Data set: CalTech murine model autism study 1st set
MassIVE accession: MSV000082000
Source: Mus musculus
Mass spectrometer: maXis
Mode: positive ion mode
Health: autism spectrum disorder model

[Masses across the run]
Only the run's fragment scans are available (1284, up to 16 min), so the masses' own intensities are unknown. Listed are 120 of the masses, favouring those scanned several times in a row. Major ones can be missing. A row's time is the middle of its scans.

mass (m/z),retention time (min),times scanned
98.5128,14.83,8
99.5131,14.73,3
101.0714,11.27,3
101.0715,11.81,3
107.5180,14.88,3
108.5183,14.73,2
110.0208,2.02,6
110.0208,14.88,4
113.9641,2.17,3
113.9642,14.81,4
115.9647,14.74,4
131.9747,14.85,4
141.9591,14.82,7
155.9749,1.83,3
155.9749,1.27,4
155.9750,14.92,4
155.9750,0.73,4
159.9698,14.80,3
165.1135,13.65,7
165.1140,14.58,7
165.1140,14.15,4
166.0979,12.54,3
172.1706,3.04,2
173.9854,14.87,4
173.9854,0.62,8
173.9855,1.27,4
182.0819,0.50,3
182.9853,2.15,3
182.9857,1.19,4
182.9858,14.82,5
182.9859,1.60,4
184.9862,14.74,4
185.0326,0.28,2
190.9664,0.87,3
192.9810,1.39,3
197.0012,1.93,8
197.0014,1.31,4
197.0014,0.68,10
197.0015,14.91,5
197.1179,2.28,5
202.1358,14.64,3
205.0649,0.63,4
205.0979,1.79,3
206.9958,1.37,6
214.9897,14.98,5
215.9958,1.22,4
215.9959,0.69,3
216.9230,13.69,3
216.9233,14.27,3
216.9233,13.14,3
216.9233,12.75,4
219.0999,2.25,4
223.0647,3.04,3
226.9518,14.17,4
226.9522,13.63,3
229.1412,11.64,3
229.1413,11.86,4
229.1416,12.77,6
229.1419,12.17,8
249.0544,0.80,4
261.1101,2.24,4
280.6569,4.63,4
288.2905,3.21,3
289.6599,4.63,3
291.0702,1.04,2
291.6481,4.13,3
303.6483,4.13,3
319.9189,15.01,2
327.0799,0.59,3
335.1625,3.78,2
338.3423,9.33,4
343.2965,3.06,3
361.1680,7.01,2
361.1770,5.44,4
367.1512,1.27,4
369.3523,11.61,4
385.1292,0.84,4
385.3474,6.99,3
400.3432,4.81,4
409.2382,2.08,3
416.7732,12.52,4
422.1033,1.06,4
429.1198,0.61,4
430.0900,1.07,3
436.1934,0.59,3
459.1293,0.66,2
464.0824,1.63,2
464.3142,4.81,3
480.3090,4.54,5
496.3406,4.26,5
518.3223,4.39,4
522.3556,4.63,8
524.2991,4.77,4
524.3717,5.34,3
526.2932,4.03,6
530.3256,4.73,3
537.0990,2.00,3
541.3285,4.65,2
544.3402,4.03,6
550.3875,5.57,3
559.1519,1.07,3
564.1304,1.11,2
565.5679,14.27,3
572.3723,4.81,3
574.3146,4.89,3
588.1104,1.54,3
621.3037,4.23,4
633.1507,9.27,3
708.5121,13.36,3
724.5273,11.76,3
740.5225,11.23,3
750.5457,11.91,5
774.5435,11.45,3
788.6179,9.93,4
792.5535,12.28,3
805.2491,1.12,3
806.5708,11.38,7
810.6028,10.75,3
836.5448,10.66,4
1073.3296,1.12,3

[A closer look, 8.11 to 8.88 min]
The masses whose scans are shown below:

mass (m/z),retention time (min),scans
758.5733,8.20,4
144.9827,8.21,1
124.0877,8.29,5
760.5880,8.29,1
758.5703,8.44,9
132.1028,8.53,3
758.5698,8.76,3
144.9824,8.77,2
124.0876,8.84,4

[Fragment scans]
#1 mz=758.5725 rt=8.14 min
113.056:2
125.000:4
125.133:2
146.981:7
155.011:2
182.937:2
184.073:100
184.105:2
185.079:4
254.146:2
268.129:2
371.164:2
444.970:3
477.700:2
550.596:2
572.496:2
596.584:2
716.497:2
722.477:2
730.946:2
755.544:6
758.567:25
Ion C42H81NO8P+, likely [M+H]+ of C42H80NO8P; structure open. (p = 0.98). Likely class: Glycerophospholipids.
Assigned peaks: 758.567 C42H81NO8P+ precursor; 184.073 C5H15NO4P+; 125.000 C2H6O4P+

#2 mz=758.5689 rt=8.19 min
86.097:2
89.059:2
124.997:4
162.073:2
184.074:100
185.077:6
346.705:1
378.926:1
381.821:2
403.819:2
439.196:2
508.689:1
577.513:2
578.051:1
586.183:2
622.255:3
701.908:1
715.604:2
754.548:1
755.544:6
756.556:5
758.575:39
Level 3: PC 34:2 | C42H80NO8P | [M+H]+.

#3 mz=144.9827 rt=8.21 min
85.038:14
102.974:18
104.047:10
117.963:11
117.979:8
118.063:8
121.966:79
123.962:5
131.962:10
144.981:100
Likely inorganic or metal-containing ion. (p = 0.80)

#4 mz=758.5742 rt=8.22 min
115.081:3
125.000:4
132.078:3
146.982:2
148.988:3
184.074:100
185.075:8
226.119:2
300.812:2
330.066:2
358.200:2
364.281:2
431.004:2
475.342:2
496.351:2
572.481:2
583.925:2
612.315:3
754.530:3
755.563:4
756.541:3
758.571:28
Ion C42H81NO8P+, likely [M+H]+ of C42H80NO8P; structure open. (p = 0.98). Likely class: Glycerophospholipids.
Assigned peaks: 758.571 C42H81NO8P+ precursor; 125.000 C2H6O4P+

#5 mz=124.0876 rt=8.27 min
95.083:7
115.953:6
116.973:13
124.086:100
Best ion formula, uncertain: C6H10N3+. This scan alone may not settle the call.

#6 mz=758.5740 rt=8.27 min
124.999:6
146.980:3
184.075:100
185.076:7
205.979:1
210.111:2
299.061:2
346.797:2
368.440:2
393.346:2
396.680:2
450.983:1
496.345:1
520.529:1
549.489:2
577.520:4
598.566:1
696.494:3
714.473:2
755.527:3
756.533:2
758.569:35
Likely the lipid PC 34:2 (C42H80NO8P, [M+H]+). (p = 0.75).
Assigned peaks: 758.569 C42H81NO8P+ precursor; 577.520 C37H69O4+; 124.999 C2H6O4P+

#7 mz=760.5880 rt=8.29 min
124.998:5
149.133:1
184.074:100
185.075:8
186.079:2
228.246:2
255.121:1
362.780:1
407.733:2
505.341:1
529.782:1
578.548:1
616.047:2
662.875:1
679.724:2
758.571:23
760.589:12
Fragments are those of a phosphatidylcholine. Mass fits PC 34:1, C42H82NO8P, as [M+H]+.
Assigned peaks: 760.589 C42H83NO8P+ precursor; 124.998 C2H6O4P+

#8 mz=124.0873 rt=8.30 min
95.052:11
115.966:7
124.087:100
Composition C6H10N3+; not identified further. This scan alone may not settle the call.

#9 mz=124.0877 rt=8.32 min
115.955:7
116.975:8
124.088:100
Best ion formula, uncertain: C6H10N3+. This scan alone may not settle the call.

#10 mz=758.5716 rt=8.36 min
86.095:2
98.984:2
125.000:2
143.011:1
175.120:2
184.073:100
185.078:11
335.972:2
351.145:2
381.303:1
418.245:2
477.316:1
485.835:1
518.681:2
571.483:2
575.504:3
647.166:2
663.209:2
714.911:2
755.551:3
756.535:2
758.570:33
phosphatidylcholine; PC 34:2; C42H80NO8P; [M+H]+.

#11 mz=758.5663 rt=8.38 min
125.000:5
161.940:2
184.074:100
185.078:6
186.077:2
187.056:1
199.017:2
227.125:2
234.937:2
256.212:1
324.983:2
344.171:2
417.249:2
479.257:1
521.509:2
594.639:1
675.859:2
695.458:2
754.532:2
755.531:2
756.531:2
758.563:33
A weak lead: PC 34:2, C42H80NO8P, [M+H]+. (p = 0.52).
Assigned peaks: 758.563 C42H81NO8P+ precursor; 125.000 C2H6O4P+

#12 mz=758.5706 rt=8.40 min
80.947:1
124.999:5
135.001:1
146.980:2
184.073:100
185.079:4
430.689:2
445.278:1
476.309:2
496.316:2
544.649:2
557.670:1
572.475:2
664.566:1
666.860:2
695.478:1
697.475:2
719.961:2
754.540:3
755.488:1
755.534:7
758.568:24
PC 34:2, C42H80NO8P, [M+H]+; phosphatidylcholine by its class-specific fragments.
Assigned peaks: 758.568 C42H81NO8P+ precursor; 124.999 C2H6O4P+

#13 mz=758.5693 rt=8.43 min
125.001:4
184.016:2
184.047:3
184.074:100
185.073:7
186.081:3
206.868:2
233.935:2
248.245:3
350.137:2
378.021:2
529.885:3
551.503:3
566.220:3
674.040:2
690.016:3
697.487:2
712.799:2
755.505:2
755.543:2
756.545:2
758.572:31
phosphatidylcholine; PC 34:2; C42H80NO8P; [M+H]+.

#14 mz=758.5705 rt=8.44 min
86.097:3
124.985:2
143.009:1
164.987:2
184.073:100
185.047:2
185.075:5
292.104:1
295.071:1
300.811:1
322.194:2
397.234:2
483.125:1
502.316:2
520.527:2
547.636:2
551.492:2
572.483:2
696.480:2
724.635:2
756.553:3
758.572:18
Level 3: PC 34:2 | C42H80NO8P | [M+H]+.

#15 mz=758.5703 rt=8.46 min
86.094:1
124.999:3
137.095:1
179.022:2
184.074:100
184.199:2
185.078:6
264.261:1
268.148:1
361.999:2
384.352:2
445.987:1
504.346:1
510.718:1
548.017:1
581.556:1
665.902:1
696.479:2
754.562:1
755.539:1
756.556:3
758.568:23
Fragments are those of a phosphatidylcholine. Mass fits PC 34:2, C42H80NO8P, as [M+H]+.

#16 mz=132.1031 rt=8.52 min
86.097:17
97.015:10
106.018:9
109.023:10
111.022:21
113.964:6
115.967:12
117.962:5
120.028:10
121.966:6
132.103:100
Precursor loses CH2O2 to 86.097. By mass alone: 86.097 C5H12N+. No formula scored well. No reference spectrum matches.

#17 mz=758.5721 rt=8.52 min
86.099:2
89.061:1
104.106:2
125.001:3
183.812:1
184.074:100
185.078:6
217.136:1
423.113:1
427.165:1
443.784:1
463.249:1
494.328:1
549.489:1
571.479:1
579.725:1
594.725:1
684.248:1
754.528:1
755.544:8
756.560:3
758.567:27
Fragments are those of a phosphatidylcholine. Mass fits PC 34:2, C42H80NO8P, as [M+H]+.

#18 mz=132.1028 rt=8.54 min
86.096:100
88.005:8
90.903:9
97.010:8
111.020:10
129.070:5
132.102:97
[M+H]+ of C6H13NO2; a weak lead is Leucine, CC(C)CC(N)C(=O)O or something close to it. (p = 0.58). Likely class: Carboxylic acids and derivatives. This scan alone may not settle the call.
Assigned peaks: 132.102 C6H14NO2+ precursor; 86.096 C5H12N+ loss of CH2O2

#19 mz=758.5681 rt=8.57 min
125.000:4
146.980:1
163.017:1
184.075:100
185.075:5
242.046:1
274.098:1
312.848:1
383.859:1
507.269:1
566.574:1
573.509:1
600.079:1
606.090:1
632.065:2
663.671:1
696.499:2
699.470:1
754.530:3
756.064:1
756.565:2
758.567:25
PC 34:2, C42H80NO8P, [M+H]+; phosphatidylcholine by its class-specific fragments. Only the total of carbons and double bonds is known.
Assigned peaks: 184.075 C12H10NO+

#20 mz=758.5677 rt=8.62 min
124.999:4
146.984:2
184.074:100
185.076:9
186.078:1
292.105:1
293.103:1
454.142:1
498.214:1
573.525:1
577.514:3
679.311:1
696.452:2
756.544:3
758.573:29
A weak lead: PC 34:2, C42H80NO8P, [M+H]+. (p = 0.53).
Assigned peaks: 758.573 C42H81NO8P+ precursor; 124.999 C2H6O4P+

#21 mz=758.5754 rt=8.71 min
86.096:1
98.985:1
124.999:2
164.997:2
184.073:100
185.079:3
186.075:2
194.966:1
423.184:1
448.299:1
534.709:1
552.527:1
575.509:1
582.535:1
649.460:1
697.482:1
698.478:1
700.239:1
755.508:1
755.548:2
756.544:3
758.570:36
phosphatidylcholine; PC 34:2; C42H80NO8P; [M+H]+. Only the total of carbons and double bonds is known.

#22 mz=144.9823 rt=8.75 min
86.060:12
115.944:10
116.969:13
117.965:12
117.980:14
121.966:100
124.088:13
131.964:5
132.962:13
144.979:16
Likely inorganic or metal-containing ion. (p = 0.80)

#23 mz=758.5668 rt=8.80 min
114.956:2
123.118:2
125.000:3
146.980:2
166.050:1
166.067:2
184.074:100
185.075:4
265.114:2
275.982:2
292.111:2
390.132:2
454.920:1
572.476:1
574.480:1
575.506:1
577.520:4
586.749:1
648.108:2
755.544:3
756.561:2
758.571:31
Ion C42H81NO8P+, likely [M+H]+ of C42H80NO8P; structure open. (p = 0.82) Likely class: Glycerophospholipids.

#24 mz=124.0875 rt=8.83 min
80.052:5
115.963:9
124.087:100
Best ion formula, uncertain: C6H10N3+. This scan alone may not settle the call.

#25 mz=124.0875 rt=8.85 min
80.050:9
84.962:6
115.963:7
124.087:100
Ion C6H10N3+, likely [M+H]+ of C6H9N3; structure open.

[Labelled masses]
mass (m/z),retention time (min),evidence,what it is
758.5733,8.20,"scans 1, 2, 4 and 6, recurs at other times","PC 34:2, C42H80NO8P [M+H]+ (perhaps background, or a peak's tail)"
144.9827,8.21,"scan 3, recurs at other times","probably an inorganic or metal-containing ion (perhaps background, or a peak's tail)"
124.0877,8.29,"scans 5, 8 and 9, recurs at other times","tentatively C6H10N3+ (perhaps background, or a peak's tail)"
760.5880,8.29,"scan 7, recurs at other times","PC 34:1, C42H82NO8P [M+H]+ (perhaps background, or a peak's tail)"
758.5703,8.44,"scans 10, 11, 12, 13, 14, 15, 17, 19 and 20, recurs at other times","PC 34:2, C42H80NO8P [M+H]+ (perhaps background, or a peak's tail)"
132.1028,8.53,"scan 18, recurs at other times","tentatively Leucine or an isomer, C6H13NO2 [M+H]+ (perhaps background, or a peak's tail)"
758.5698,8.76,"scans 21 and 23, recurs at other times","PC 34:2, C42H80NO8P [M+H]+ (perhaps background, or a peak's tail)"
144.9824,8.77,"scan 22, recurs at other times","probably an inorganic or metal-containing ion (perhaps background, or a peak's tail)"
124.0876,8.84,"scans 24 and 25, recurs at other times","probably C6H9N3 [M+H]+ (perhaps background, or a peak's tail)"